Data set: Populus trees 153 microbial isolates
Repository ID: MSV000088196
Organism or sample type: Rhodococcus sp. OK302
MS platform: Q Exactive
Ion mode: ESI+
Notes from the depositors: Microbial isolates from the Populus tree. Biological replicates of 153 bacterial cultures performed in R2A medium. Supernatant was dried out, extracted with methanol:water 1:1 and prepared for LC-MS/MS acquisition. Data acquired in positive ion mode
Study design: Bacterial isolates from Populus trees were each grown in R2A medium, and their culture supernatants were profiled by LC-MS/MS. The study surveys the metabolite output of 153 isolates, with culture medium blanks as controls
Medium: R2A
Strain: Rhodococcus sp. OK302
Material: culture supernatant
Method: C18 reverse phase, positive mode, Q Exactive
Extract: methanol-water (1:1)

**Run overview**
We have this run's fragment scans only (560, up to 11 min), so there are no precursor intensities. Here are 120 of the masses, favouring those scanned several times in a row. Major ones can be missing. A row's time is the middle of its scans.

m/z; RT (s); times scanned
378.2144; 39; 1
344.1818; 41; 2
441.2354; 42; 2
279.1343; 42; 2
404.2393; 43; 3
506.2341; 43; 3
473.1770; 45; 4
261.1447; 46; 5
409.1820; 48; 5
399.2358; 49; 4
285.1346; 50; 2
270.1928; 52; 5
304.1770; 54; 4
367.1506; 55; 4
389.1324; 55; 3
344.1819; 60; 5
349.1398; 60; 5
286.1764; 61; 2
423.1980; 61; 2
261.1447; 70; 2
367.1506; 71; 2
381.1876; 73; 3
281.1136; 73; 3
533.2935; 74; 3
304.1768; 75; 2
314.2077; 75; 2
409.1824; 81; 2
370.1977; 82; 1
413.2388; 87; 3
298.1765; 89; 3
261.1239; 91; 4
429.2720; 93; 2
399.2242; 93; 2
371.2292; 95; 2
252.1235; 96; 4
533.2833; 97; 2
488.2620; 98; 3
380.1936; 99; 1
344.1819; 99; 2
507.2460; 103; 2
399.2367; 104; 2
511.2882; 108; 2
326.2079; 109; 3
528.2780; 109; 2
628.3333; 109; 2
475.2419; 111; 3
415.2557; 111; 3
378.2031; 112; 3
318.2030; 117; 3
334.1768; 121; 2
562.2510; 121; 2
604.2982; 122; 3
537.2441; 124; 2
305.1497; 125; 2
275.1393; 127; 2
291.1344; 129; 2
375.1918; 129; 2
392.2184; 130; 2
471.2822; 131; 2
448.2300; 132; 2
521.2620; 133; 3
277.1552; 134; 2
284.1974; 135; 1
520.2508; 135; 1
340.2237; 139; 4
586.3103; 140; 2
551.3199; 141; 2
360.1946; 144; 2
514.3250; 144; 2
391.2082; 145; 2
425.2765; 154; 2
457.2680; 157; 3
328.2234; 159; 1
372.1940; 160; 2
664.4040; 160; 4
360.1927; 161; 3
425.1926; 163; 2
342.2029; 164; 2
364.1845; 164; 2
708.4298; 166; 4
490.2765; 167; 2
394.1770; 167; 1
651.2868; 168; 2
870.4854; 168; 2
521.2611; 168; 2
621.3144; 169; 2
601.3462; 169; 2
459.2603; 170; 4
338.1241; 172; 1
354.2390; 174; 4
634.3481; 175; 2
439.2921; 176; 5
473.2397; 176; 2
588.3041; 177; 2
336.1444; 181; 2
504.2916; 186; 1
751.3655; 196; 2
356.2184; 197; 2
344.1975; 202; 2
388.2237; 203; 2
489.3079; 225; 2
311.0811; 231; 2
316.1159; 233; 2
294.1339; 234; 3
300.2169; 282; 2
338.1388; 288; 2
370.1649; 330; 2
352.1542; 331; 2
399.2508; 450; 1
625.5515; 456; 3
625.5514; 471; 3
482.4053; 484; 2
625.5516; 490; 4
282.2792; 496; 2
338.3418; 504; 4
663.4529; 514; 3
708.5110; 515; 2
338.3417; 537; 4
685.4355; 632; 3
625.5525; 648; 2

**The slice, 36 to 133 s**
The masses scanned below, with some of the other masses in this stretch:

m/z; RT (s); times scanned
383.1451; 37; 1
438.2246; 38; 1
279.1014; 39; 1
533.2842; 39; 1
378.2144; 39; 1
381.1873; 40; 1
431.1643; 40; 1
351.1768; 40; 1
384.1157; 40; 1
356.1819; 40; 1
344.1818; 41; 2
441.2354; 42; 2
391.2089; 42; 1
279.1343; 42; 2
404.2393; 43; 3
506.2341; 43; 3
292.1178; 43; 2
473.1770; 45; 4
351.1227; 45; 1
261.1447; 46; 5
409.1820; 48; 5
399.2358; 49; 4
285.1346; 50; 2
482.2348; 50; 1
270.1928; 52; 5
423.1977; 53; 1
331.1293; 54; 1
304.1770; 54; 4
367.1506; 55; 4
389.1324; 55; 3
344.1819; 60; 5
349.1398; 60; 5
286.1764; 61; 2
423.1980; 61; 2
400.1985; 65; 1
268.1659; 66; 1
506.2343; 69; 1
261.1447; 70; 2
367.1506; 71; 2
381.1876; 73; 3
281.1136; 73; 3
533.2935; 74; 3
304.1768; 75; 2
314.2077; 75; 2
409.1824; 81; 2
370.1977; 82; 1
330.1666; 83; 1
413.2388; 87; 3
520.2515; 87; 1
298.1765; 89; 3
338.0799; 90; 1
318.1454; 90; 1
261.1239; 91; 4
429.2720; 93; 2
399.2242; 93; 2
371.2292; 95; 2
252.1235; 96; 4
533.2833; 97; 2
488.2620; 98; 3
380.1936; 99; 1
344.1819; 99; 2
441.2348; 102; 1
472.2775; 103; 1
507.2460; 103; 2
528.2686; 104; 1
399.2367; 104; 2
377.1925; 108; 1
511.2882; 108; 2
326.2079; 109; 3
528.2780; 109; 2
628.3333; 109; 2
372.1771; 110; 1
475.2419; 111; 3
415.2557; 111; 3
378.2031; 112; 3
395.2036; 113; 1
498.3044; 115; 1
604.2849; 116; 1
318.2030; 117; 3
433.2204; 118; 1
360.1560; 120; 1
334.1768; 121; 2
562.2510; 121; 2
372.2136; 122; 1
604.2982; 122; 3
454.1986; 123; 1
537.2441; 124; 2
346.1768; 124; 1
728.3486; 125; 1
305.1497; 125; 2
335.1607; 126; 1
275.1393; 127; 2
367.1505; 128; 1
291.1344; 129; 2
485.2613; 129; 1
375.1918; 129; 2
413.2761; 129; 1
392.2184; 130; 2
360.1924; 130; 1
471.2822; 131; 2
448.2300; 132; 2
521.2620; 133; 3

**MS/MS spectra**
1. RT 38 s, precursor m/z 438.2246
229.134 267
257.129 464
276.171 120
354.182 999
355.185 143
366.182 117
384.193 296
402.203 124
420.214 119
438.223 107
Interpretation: Likely formula C21H31N3O7 ([M+H]+, ion C21H32N3O7+).
Peak formulas, by exact mass:
- 229.134: C14H17N2O+
- 257.129: C15H17N2O2+
- 276.171: C15H22N3O2+
- 354.182: C20H24N3O3+
- 366.182: C21H24N3O3+
- 384.193: C21H26N3O4+ loss of 3 H2O
- 402.203: C21H28N3O5+ loss of 2 H2O
- 420.214: C21H30N3O6+ loss of H2O
- 438.223: C21H32N3O7+ precursor

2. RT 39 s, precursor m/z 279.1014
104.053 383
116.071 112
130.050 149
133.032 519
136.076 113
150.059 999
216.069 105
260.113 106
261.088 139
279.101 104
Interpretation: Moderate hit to gamma-Glutamylmethionine, C(=O)(O)C(N)CCC(O)=NC(CCSC)C(=O)O; C10H18N2O5S as [M+H]+. The formula is firmer than the structure.
Peak formulas, by exact mass:
- 104.053: C4H10NS+
- 130.050: C5H8NO3+
- 133.032: C5H9O2S+
- 150.059: C5H12NO2S+
- 216.069: C9H14NO3S+ loss of CH5NO2
- 279.101: C10H19N2O5S+ precursor

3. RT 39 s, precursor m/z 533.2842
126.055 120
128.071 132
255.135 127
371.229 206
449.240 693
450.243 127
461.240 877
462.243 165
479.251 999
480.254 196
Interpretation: Small ions: 128.071 C6H10NO2+, 126.055 C6H8NO2+.

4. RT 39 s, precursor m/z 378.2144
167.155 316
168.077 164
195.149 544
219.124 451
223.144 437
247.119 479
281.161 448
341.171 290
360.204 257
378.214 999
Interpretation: Ion formula probably C18H28N5O4+.
Peak formulas, by exact mass:
- 167.155: C10H19N2+
- 168.077: C7H10N3O2+
- 195.149: C11H19N2O+
- 219.124: C11H15N4O+
- 223.144: C12H19N2O2+
- 247.119: C12H15N4O2+
- 281.161: C13H21N4O3+ loss of C5H7NO
- 360.204: C18H26N5O3+ loss of H2O
- 378.214: C18H28N5O4+ precursor

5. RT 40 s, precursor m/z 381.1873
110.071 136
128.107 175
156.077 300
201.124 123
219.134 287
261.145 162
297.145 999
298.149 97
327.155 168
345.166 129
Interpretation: Likely formula C15H28N2O9 ([M+H]+, ion C15H29N2O9+).
Peak formulas, by exact mass:
- 128.107: C7H14NO+
- 201.124: C9H17N2O3+
- 219.134: C9H19N2O4+
- 261.145: C11H21N2O5+
- 297.145: C14H21N2O5+
- 327.155: C15H23N2O6+ loss of 3 H2O
- 345.166: C15H25N2O7+ loss of 2 H2O

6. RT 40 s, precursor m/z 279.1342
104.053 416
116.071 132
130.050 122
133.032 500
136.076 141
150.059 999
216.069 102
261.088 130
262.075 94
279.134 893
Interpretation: Ion formula probably C14H19N2O4+. Possibly formed in the source. Some main peaks are unassigned, so the spectrum may be mixed.

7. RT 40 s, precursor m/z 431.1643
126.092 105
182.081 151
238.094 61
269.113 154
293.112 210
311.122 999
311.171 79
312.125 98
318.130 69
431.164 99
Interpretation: Ion formula probably C18H27N2O10+. A better scan would help confirm this.
Peak formulas, by exact mass:
- 126.092: C7H12NO+
- 182.081: C9H12NO3+
- 269.113: C12H17N2O5+
- 431.164: C18H27N2O10+ precursor

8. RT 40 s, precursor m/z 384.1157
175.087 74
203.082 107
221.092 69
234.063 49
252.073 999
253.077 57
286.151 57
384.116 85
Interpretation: S-N6-succinyladenosine, O=C(O)CC(Nc1ncnc2c1ncn2C1OC(CO)C(O)C1O)C(=O)O; C14H17N5O8, [M+H]+. No standard was run.
Peak formulas, by exact mass:
- 175.087: C10H11N2O+
- 203.082: C11H11N2O2+
- 221.092: C11H13N2O3+
- 234.063: C9H8N5O3+
- 252.073: C9H10N5O4+
- 384.116: C14H18N5O8+ precursor
Ranked candidates for C14H17N5O8 [M+H]+:
- S-N6-succinyladenosine, O=C(O)CC(Nc1ncnc2c1ncn2C1OC(CO)C(O)C1O)C(=O)O (93%)
- none of these (7%)

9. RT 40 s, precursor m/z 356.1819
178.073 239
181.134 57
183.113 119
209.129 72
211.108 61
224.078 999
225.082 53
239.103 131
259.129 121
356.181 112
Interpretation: Likely formula C16H25N3O6 ([M+H]+, ion C16H26N3O6+).

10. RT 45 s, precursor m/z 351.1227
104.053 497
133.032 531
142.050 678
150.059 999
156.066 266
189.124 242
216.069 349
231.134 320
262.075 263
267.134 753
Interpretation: Ion formula probably C13H23N2O7S+. Likely class: Carboxylic acids and derivatives.
Peak formulas, by exact mass:
- 104.053: C4H10NS+
- 133.032: C5H9O2S+
- 142.050: C6H8NO3+
- 150.059: C5H12NO2S+
- 156.066: C7H10NO3+
- 189.124: C8H17N2O3+
- 216.069: C9H14NO3S+
- 231.134: C10H19N2O4+
- 262.075: C10H16NO5S+ loss of C3H7NO2
- 267.134: C13H19N2O4+

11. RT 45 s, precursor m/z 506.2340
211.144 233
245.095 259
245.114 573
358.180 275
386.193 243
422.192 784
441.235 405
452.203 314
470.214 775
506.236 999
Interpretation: Likely formula C21H35N3O11 ([M+H]+, ion C21H36N3O11+). A better scan would help confirm this.
Peak formulas, by exact mass:
- 211.144: C11H19N2O2+
- 245.095: C18H13O+
- 245.114: C10H17N2O5+
- 386.193: C17H28N3O7+
- 422.192: C20H28N3O7+
- 452.203: C21H30N3O8+ loss of 3 H2O
- 470.214: C21H32N3O9+ loss of 2 H2O
- 506.236: C21H36N3O11+ precursor

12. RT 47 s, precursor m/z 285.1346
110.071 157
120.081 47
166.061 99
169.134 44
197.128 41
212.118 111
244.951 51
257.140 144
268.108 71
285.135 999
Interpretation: [M+H]+ of C15H16N4O2; a weak lead is CYCLO(-HIS-PHE), O=C1NC(Cc2cnc[nH]2)C(=O)NC1Cc1ccccc1 or something close to it.
Peak formulas, by exact mass:
- 110.071: C5H8N3+
- 166.061: C7H8N3O2+
- 212.118: C13H14N3+ loss of C2H3NO2
- 257.140: C14H17N4O+ loss of CO
- 268.108: C15H14N3O2+ loss of NH3
- 285.135: C15H17N4O2+ precursor

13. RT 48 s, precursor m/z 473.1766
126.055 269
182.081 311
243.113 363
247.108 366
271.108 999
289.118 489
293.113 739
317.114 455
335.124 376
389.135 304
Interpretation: Likely formula C20H28N2O11 ([M+H]+, ion C20H29N2O11+).
Peak formulas, by exact mass:
- 126.055: C6H8NO2+
- 182.081: C9H12NO3+
- 243.113: C14H15N2O2+
- 247.108: C13H15N2O3+
- 289.118: C15H17N2O4+
- 293.113: C14H17N2O5+
- 335.124: C16H19N2O6+
- 389.135: C19H21N2O7+

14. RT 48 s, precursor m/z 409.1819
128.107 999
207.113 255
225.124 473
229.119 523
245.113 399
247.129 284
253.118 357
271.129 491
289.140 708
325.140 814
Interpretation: Likely formula C16H28N2O10 ([M+H]+, ion C16H29N2O10+).
Peak formulas, by exact mass:
- 128.107: C7H14NO+
- 207.113: C11H15N2O2+
- 225.124: C11H17N2O3+
- 229.119: C10H17N2O4+
- 245.113: C10H17N2O5+
- 247.129: C10H19N2O5+
- 271.129: C12H19N2O5+
- 289.140: C12H21N2O6+
- 325.140: C15H21N2O6+

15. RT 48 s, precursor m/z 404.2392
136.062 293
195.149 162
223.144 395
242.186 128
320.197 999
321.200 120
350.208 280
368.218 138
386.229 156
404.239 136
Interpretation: Likely formula C18H33N3O7 ([M+H]+, ion C18H34N3O7+).
Peak formulas, by exact mass:
- 195.149: C11H19N2O+
- 223.144: C12H19N2O2+
- 242.186: C12H24N3O2+
- 320.197: C17H26N3O3+
- 350.208: C18H28N3O4+ loss of 3 H2O
- 368.218: C18H30N3O5+ loss of 2 H2O
- 386.229: C18H32N3O6+ loss of H2O
- 404.239: C18H34N3O7+ precursor

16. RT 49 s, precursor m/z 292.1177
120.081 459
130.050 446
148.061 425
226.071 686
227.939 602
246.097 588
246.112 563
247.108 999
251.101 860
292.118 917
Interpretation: Ion formula probably C15H18NO5+. A better scan would help confirm this.
Peak formulas, by exact mass:
- 130.050: C5H8NO3+
- 148.061: C5H10NO4+
- 226.071: C10H12NO5+ loss of C5H6
- 246.112: C14H16NO3+ loss of CH2O2
- 292.118: C15H18NO5+ precursor
Ranked candidates for C15H17NO5 [M+H]+:
- O=C(O)CC=CCC(=O)NC(Cc1ccccc1)C(=O)O (in silico) (10%)
- none of these (90%)

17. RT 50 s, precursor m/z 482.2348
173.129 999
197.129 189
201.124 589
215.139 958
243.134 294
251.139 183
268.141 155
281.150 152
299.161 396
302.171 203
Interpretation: Ion formula probably C19H36N3O11+.
Peak formulas, by exact mass:
- 173.129: C8H17N2O2+
- 197.129: C10H17N2O2+
- 201.124: C9H17N2O3+
- 215.139: C10H19N2O3+
- 243.134: C11H19N2O4+
- 251.139: C13H19N2O3+
- 299.161: C14H23N2O5+
- 302.171: C13H24N3O5+

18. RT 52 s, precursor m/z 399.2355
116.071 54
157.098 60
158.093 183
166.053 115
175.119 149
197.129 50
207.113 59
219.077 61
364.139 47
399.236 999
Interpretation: Likely formula C17H30N6O5 ([M+H]+, ion C17H31N6O5+). A better scan would help confirm this.
Peak formulas, by exact mass:
- 116.071: C5H10NO2+
- 157.098: C7H13N2O2+
- 158.093: C6H12N3O2+
- 166.053: C11H6N2+•
- 175.119: C6H15N4O2+
- 197.129: C10H17N2O2+
- 207.113: C11H15N2O2+
- 219.077: C11H11N2O3+
- 399.236: C17H31N6O5+ precursor

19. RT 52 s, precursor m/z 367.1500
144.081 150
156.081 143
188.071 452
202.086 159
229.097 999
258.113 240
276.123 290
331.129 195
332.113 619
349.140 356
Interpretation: [M+H]+ of C17H22N2O7; probably 1-beta-D-Glucopyranosyl-L-tryptophan, NC(Cc1cn(C2OC(CO)C(O)C(O)C2O)c2ccccc12)C(=O)O or a near isomer.
Peak formulas, by exact mass:
- 144.081: C10H10N+
- 156.081: C11H10N+
- 188.071: C11H10NO2+
- 202.086: C12H12NO2+
- 229.097: C13H13N2O2+
- 258.113: C15H16NO3+
- 276.123: C15H18NO4+ loss of C2H5NO3
- 331.129: C17H19N2O5+ loss of 2 H2O
- 332.113: C17H18NO6+ loss of H2O + NH3
- 349.140: C17H21N2O6+ loss of H2O

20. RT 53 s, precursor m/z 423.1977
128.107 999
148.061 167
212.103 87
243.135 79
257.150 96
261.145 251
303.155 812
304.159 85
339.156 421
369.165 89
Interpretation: [M+H]+ of C17H30N2O10; a weak lead is N-Fructosyl isoleucylglutamate, CCC(C)C(NCC1(O)OCC(O)C(O)C1O)C(=O)NC(CCC(=O)O)C(=O)O or something close to it.
Peak formulas, by exact mass:
- 128.107: C7H14NO+
- 148.061: C5H10NO4+
- 243.135: C11H19N2O4+
- 257.150: C12H21N2O4+
- 261.145: C11H21N2O5+
- 303.155: C13H23N2O6+
- 339.156: C16H23N2O6+
- 369.165: C17H25N2O7+ loss of 3 H2O

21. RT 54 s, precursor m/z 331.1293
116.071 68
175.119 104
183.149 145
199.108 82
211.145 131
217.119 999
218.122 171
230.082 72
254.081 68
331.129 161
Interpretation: The ion is best explained as C17H19N2O5+.
Peak formulas, by exact mass:
- 116.071: C5H10NO2+
- 199.108: C9H15N2O3+
- 230.082: C13H12NO3+
- 254.081: C15H12NO3+ loss of C2H7NO2
- 331.129: C17H19N2O5+ precursor

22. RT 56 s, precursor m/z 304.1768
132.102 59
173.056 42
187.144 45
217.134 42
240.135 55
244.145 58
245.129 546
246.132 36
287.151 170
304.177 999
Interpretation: [M+H]+ of C15H21N5O2; a weak lead is N=C(N)NCCCC1NC(=O)C(Cc2ccccc2)NC1=O or something close to it. Likely class: Carboxylic acids and derivatives.
Peak formulas, by exact mass:
- 132.102: C6H14NO2+
- 187.144: C9H19N2O2+
- 217.134: C13H17N2O+ loss of C2H5N3O
- 244.145: C14H18N3O+ loss of CH4N2O
- 245.129: C14H17N2O2+ loss of CH5N3
- 287.151: C15H19N4O2+ loss of NH3
- 304.177: C15H22N5O2+ precursor

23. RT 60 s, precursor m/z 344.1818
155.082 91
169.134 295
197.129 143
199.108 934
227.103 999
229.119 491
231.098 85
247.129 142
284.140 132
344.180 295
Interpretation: [M+H]+ of C15H25N3O6; a weak lead is Pro-Glu-Val, CC(C)C(NC(=O)C(CCC(=O)O)NC(=O)C1CCCN1)C(=O)O or something close to it.
Peak formulas, by exact mass:
- 155.082: C7H11N2O2+
- 169.134: C9H17N2O+
- 197.129: C10H17N2O2+
- 199.108: C9H15N2O3+
- 227.103: C10H15N2O4+
- 229.119: C10H17N2O4+
- 231.098: C9H15N2O5+
- 247.129: C10H19N2O5+ loss of C5H7NO
- 344.180: C15H26N3O6+ precursor

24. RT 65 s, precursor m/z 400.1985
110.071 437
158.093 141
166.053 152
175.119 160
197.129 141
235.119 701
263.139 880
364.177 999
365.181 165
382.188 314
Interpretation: [M+H]+ of C20H25N5O4; a weak lead is NC(Cc1cnc[nH]1)C(=O)N1CCCC1C(=O)NC(Cc1ccccc1)C(=O)O or something close to it. Likely class: Polypeptides.
Peak formulas, by exact mass:
- 110.071: C5H8N3+
- 158.093: C6H12N3O2+
- 166.053: C11H6N2+•
- 175.119: C6H15N4O2+
- 197.129: C10H17N2O2+
- 235.119: C11H15N4O2+
- 263.139: C14H19N2O3+
- 364.177: C20H22N5O2+ loss of 2 H2O
- 382.188: C20H24N5O3+ loss of H2O

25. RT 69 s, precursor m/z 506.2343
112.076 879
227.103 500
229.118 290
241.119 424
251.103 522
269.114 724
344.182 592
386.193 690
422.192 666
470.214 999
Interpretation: Likely formula C21H35N3O11 ([M+H]+, ion C21H36N3O11+).
Peak formulas, by exact mass:
- 112.076: C6H10NO+
- 227.103: C10H15N2O4+
- 229.118: C10H17N2O4+
- 241.119: C11H17N2O4+
- 251.103: C12H15N2O4+
- 269.114: C12H17N2O5+
- 344.182: C15H26N3O6+
- 386.193: C17H28N3O7+
- 422.192: C20H28N3O7+
- 470.214: C21H32N3O9+ loss of 2 H2O

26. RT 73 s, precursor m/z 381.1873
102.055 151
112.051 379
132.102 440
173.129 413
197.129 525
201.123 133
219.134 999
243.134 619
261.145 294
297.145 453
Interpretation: Likely formula C15H28N2O9 ([M+H]+, ion C15H29N2O9+).
Peak formulas, by exact mass:
- 102.055: C4H8NO2+
- 132.102: C6H14NO2+
- 173.129: C8H17N2O2+
- 197.129: C10H17N2O2+
- 201.123: C9H17N2O3+
- 219.134: C9H19N2O4+
- 243.134: C11H19N2O4+
- 261.145: C11H21N2O5+
- 297.145: C14H21N2O5+

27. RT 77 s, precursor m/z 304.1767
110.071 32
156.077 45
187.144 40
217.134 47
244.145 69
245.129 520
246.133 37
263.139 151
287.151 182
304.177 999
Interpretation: Likely formula C15H21N5O2 ([M+H]+, ion C15H22N5O2+).
Peak formulas, by exact mass:
- 110.071: C5H8N3+
- 156.077: C6H10N3O2+
- 187.144: C9H19N2O2+
- 217.134: C13H17N2O+ loss of C2H5N3O
- 244.145: C14H18N3O+ loss of CH4N2O
- 245.129: C14H17N2O2+ loss of CH5N3
- 287.151: C15H19N4O2+ loss of NH3
- 304.177: C15H22N5O2+ precursor
Ranked candidates for C15H21N5O2 [M+H]+:
- N=C(N)NCCCC1NC(=O)C(Cc2ccccc2)NC1=O (46%)
- none of these (54%)

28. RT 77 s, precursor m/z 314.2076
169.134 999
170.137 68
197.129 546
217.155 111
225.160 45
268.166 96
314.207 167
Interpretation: [M+H]+ of C15H27N3O4; probably Pro-Val-Val, CC(C)C(NC(=O)C(NC(=O)C1CCCN1)C(C)C)C(=O)O or a near isomer. Likely class: Polypeptides.
Peak formulas, by exact mass:
- 169.134: C9H17N2O+
- 197.129: C10H17N2O2+
- 217.155: C10H21N2O3+ loss of C5H7NO
- 225.160: C12H21N2O2+ loss of C3H7NO2
- 268.166: C13H22N3O3+ loss of C2H6O
- 314.207: C15H28N3O4+ precursor

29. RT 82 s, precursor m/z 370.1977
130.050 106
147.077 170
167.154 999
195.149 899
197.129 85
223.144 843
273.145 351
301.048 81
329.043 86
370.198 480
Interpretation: Likely formula C17H27N3O6 ([M+H]+, ion C17H28N3O6+).
Peak formulas, by exact mass:
- 130.050: C5H8NO3+
- 147.077: C5H11N2O3+
- 167.154: C10H19N2+
- 195.149: C11H19N2O+
- 197.129: C10H17N2O2+
- 223.144: C12H19N2O2+
- 273.145: C12H21N2O5+ loss of C5H7NO
- 370.198: C17H28N3O6+ precursor

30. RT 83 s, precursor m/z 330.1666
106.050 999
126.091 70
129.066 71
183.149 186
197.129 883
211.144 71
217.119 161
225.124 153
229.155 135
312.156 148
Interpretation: Likely formula C14H23N3O6 ([M+H]+, ion C14H24N3O6+).
Peak formulas, by exact mass:
- 106.050: C3H8NO3+
- 126.091: C7H12NO+
- 129.066: C5H9N2O2+
- 183.149: C10H19N2O+
- 197.129: C10H17N2O2+
- 211.144: C11H19N2O2+
- 217.119: C9H17N2O4+
- 225.124: C11H17N2O3+
- 229.155: C11H21N2O3+
- 312.156: C14H22N3O5+ loss of H2O

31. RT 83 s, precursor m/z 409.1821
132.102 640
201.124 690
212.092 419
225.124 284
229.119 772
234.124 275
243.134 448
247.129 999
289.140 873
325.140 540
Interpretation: Likely formula C16H28N2O10 ([M+H]+, ion C16H29N2O10+).
Peak formulas, by exact mass:
- 132.102: C6H14NO2+
- 201.124: C9H17N2O3+
- 212.092: C10H14NO4+
- 225.124: C11H17N2O3+
- 229.119: C10H17N2O4+
- 243.134: C11H19N2O4+
- 247.129: C10H19N2O5+
- 289.140: C12H21N2O6+
- 325.140: C15H21N2O6+

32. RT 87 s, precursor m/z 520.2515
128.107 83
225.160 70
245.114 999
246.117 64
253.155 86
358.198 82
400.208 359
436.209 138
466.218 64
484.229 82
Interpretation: Small ions: 128.107 C7H14NO+. Candidate ion formulas, none certain: C23H42N3O6S2+, score 0.43.

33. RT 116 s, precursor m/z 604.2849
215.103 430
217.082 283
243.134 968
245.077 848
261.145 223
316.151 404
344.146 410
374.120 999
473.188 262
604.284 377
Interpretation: Likely formula C25H41N5O12 ([M+H]+, ion C25H42N5O12+).
Peak formulas, by exact mass:
- 215.103: C9H15N2O4+
- 217.082: C8H13N2O5+
- 243.134: C11H19N2O4+
- 245.077: C9H13N2O6+
- 261.145: C11H21N2O5+
- 316.151: C13H22N3O6+
- 344.146: C14H22N3O7+
- 374.120: C14H20N3O9+
- 473.188: C19H29N4O10+
- 604.284: C25H42N5O12+ precursor

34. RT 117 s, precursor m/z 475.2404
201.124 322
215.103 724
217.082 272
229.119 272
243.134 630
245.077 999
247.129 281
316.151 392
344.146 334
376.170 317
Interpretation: Likely formula C20H34N4O9 ([M+H]+, ion C20H35N4O9+). Likely class: Polypeptides.
Peak formulas, by exact mass:
- 201.124: C9H17N2O3+
- 215.103: C9H15N2O4+
- 217.082: C8H13N2O5+
- 229.119: C10H17N2O4+
- 243.134: C11H19N2O4+
- 245.077: C9H13N2O6+
- 247.129: C10H19N2O5+
- 316.151: C13H22N3O6+
- 344.146: C14H22N3O7+

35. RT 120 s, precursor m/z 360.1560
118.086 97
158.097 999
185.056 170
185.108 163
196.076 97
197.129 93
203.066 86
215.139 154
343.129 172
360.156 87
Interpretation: Likely formula C18H21N3O5 ([M+H]+, ion C18H22N3O5+).
Peak formulas, by exact mass:
- 118.086: C5H12NO2+
- 158.097: C11H12N+
- 185.056: C7H9N2O4+
- 185.108: C12H13N2+
- 196.076: C13H10NO+
- 197.129: C10H17N2O2+
- 203.066: C7H11N2O5+
- 343.129: C18H19N2O5+ loss of NH3
- 360.156: C18H22N3O5+ precursor
Ranked candidates for C18H21N3O5 [M+H]+:
- CC1NC(C(=O)NC(CCC(=O)O)C(=O)O)Cc2c1[nH]c1ccccc21 (in silico) (14%)
- none of these (86%)

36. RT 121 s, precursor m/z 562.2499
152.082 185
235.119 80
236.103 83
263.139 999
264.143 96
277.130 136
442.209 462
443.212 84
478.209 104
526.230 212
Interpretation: Likely formula C26H35N5O9 ([M+H]+, ion C26H36N5O9+). Likely class: Carboxylic acids and derivatives.
Peak formulas, by exact mass:
- 152.082: C7H10N3O+
- 235.119: C11H15N4O2+
- 236.103: C11H14N3O3+
- 263.139: C14H19N2O3+
- 277.130: C13H17N4O3+
- 526.230: C26H32N5O7+ loss of 2 H2O

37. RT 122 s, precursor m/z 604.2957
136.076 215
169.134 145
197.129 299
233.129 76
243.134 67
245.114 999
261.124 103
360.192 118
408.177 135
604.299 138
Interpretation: Likely formula C29H41N5O9 ([M+H]+, ion C29H42N5O9+). Likely class: Polypeptides.
Peak formulas, by exact mass:
- 136.076: C8H10NO+
- 169.134: C9H17N2O+
- 197.129: C10H17N2O2+
- 233.129: C13H17N2O2+
- 243.134: C11H19N2O4+
- 245.114: C10H17N2O5+
- 261.124: C14H17N2O3+
- 360.192: C19H26N3O4+
- 408.177: C19H26N3O7+
- 604.299: C29H42N5O9+ precursor
Ranked candidates for C29H41N5O9 [M+H]+:
- CC(C)C(N)C(=O)N1CCCC1C(=O)NC(Cc1ccc(O)cc1)C(=O)N1CCCC1C(=O)NC(CCC(=O)O)C(=O)O (in silico) (22%)
- none of these (78%)

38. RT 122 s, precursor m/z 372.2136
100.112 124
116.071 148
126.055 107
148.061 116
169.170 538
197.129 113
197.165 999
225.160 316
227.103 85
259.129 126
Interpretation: Likely formula C17H29N3O6 ([M+H]+, ion C17H30N3O6+).
Peak formulas, by exact mass:
- 100.112: C6H14N+
- 116.071: C5H10NO2+
- 126.055: C6H8NO2+
- 148.061: C5H10NO4+
- 169.170: C10H21N2+
- 197.129: C10H17N2O2+
- 197.165: C11H21N2O+
- 225.160: C12H21N2O2+
- 227.103: C10H15N2O4+
- 259.129: C11H19N2O5+

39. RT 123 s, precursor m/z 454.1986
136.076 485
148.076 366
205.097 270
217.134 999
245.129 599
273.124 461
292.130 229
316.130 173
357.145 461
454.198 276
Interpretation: Likely formula C24H27N3O6 ([M+H]+, ion C24H28N3O6+).
Peak formulas, by exact mass:
- 136.076: C8H10NO+
- 148.076: C9H10NO+
- 205.097: C11H13N2O2+
- 217.134: C13H17N2O+
- 245.129: C14H17N2O2+
- 273.124: C15H17N2O3+
- 292.130: C14H18N3O4+
- 316.130: C16H18N3O4+
- 357.145: C19H21N2O5+ loss of C5H7NO
- 454.198: C24H28N3O6+ precursor

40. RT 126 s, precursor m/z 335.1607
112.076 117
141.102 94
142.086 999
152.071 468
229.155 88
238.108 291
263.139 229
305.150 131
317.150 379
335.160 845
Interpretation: Likely formula C17H22N2O5 ([M+H]+, ion C17H23N2O5+). Likely class: Carboxylic acids and derivatives.
Peak formulas, by exact mass:
- 112.076: C6H10NO+
- 141.102: C7H13N2O+
- 142.086: C7H12NO2+
- 152.071: C8H10NO2+
- 238.108: C12H16NO4+ loss of C5H7NO
- 263.139: C14H19N2O3+ loss of C3H4O2
- 305.150: C16H21N2O4+ loss of CH2O
- 317.150: C17H21N2O4+ loss of H2O
- 335.160: C17H23N2O5+ precursor

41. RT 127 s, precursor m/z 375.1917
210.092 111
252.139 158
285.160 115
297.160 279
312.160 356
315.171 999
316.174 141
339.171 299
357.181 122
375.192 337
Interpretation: Likely formula C20H26N2O5 ([M+H]+, ion C20H27N2O5+).
Peak formulas, by exact mass:
- 210.092: C14H12NO+
- 252.139: C17H18NO+
- 285.160: C17H21N2O2+ loss of C3H6O3
- 297.160: C18H21N2O2+ loss of C2H6O3
- 312.160: C19H22NO3+ loss of CH5NO2
- 315.171: C18H23N2O3+ loss of C2H4O2
- 339.171: C20H23N2O3+ loss of 2 H2O
- 357.181: C20H25N2O4+ loss of H2O
- 375.192: C20H27N2O5+ precursor

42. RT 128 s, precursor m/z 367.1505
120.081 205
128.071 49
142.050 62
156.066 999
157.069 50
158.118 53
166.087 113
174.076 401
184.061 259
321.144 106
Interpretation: Likely formula C17H22N2O7 ([M+H]+, ion C17H23N2O7+). Likely class: Carboxylic acids and derivatives.
Peak formulas, by exact mass:
- 128.071: C6H10NO2+
- 142.050: C6H8NO3+
- 156.066: C7H10NO3+
- 158.118: C8H16NO2+
- 166.087: C9H12NO2+
- 174.076: C7H12NO4+
- 184.061: C8H10NO4+
- 321.144: C16H21N2O5+ loss of CH2O2
Ranked candidates for C17H22N2O7 [M+H]+:
- CC(NC(CCC(=O)O)C(=O)O)C(=O)NC(Cc1ccccc1)C(=O)O (in silico) (9%)
- CC(NC(CCC(=O)O)C(=O)NC(Cc1ccccc1)C(=O)O)C(=O)O (in silico) (6%)
- none of these (85%)

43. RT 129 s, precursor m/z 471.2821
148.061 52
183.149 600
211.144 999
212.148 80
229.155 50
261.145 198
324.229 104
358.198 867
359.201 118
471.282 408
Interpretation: Likely formula C22H38N4O7 ([M+H]+, ion C22H39N4O7+). Likely class: Polypeptides.
Peak formulas, by exact mass:
- 148.061: C5H10NO4+
- 183.149: C10H19N2O+
- 211.144: C11H19N2O2+
- 229.155: C11H21N2O3+
- 261.145: C11H21N2O5+
- 324.229: C17H30N3O3+
- 358.198: C16H28N3O6+
- 471.282: C22H39N4O7+ precursor

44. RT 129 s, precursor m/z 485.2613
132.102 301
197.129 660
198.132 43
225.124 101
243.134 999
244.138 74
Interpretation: Ion formula C22H37N4O8+; adduct and structure open.
Peak formulas, by exact mass:
- 132.102: C6H14NO2+
- 197.129: C10H17N2O2+
- 225.124: C11H17N2O3+
- 243.134: C11H19N2O4+

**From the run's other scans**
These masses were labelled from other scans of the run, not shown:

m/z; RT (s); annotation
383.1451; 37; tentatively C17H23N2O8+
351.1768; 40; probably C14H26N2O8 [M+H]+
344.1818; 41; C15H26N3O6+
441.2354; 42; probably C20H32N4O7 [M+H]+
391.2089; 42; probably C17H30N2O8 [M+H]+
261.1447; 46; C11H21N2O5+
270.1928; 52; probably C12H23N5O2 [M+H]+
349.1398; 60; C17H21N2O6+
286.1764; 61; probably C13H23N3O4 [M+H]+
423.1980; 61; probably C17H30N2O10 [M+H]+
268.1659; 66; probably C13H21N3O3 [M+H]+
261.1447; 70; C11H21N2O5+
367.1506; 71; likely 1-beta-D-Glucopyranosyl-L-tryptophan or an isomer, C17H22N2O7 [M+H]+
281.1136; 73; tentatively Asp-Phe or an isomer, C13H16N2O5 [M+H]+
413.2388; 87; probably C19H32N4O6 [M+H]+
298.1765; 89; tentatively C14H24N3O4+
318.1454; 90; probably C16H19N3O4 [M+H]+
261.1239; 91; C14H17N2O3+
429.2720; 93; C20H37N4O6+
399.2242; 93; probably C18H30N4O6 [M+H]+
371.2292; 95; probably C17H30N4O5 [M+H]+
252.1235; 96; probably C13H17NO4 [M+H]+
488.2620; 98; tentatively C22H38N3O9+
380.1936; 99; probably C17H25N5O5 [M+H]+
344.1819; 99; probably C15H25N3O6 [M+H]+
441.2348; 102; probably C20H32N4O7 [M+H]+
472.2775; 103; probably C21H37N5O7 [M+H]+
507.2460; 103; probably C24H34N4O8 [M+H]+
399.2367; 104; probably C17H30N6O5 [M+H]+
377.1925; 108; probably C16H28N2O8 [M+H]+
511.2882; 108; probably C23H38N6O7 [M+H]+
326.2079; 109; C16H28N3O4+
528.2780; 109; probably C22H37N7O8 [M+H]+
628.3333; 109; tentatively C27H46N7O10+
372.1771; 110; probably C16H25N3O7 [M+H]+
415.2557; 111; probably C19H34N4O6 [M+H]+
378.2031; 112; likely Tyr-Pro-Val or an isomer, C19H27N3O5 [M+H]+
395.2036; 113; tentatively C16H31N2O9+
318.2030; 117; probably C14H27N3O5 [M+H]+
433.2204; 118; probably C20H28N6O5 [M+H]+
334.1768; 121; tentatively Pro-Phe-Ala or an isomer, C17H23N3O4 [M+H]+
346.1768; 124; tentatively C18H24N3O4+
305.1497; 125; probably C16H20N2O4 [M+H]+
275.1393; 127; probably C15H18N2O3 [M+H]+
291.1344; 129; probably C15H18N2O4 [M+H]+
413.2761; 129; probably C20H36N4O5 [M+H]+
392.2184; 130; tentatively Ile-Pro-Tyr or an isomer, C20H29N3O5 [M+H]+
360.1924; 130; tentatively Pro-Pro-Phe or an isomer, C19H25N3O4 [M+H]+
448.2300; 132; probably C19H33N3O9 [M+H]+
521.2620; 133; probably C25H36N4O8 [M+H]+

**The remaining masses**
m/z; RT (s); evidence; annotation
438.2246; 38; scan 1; probably C21H31N3O7 [M+H]+
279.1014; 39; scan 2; tentatively gamma-Glutamylmethionine or an isomer, C10H18N2O5S [M+H]+
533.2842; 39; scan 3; unlabelled
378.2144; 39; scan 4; tentatively C18H28N5O4+
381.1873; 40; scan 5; probably C15H28N2O9 [M+H]+
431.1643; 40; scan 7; tentatively C18H27N2O10+
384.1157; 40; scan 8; S-N6-succinyladenosine, C14H17N5O8 [M+H]+
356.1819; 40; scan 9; probably C16H25N3O6 [M+H]+
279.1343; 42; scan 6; tentatively C14H19N2O4+ (the spectrum may be mixed)
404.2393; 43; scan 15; probably C18H33N3O7 [M+H]+
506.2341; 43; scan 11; probably C21H35N3O11 [M+H]+
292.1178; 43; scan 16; tentatively C15H18NO5+
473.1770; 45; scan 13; probably C20H28N2O11 [M+H]+
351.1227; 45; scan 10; tentatively C13H23N2O7S+
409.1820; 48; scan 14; probably C16H28N2O10 [M+H]+
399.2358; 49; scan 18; probably C17H30N6O5 [M+H]+
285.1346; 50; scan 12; tentatively CYCLO(-HIS-PHE) or an isomer, C15H16N4O2 [M+H]+
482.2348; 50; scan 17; tentatively C19H36N3O11+
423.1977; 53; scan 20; tentatively N-Fructosyl isoleucylglutamate or an isomer, C17H30N2O10 [M+H]+
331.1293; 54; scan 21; C17H19N2O5+
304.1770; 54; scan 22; tentatively N=C(N)NCCCC1NC(=O)C(Cc2ccccc2)NC1=O or an isomer, C15H21N5O2 [M+H]+
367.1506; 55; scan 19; likely 1-beta-D-Glucopyranosyl-L-tryptophan or an isomer, C17H22N2O7 [M+H]+
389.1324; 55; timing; probably [M+Na]+ of the molecule that gives 367.1506 (likely 1-beta-D-Glucopyranosyl-L-tryptophan or an isomer)
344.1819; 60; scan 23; tentatively Pro-Glu-Val or an isomer, C15H25N3O6 [M+H]+
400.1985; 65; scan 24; tentatively NC(Cc1cnc[nH]1)C(=O)N1CCCC1C(=O)NC(Cc1ccccc1)C(=O)O or an isomer, C20H25N5O4 [M+H]+
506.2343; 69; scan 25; probably C21H35N3O11 [M+H]+
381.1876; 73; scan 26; probably C15H28N2O9 [M+H]+
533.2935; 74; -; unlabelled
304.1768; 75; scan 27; probably C15H21N5O2 [M+H]+
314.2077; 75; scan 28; likely Pro-Val-Val or an isomer, C15H27N3O4 [M+H]+
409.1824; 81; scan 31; probably C16H28N2O10 [M+H]+
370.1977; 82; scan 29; probably C17H27N3O6 [M+H]+
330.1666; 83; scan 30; probably C14H23N3O6 [M+H]+
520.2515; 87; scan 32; unlabelled
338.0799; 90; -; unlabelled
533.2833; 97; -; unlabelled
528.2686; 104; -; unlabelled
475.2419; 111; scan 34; probably C20H34N4O9 [M+H]+
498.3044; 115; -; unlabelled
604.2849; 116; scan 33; probably C25H41N5O12 [M+H]+
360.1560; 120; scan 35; probably C18H21N3O5 [M+H]+
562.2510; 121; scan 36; probably C26H35N5O9 [M+H]+
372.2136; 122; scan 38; probably C17H29N3O6 [M+H]+
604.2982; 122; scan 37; probably C29H41N5O9 [M+H]+
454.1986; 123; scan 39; probably C24H27N3O6 [M+H]+
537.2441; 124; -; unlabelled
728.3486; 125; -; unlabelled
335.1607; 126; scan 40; probably C17H22N2O5 [M+H]+
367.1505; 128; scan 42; probably C17H22N2O7 [M+H]+
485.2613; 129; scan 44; C22H37N4O8+
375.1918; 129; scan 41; probably C20H26N2O5 [M+H]+
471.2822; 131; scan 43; probably C22H38N4O7 [M+H]+

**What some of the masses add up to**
- At 55 s, 2 masses probably come from one molecule, likely 1-beta-D-Glucopyranosyl-L-tryptophan or an isomer (C17H22N2O7): 367.1506 [M+H]+ and 389.1324 [M+Na]+.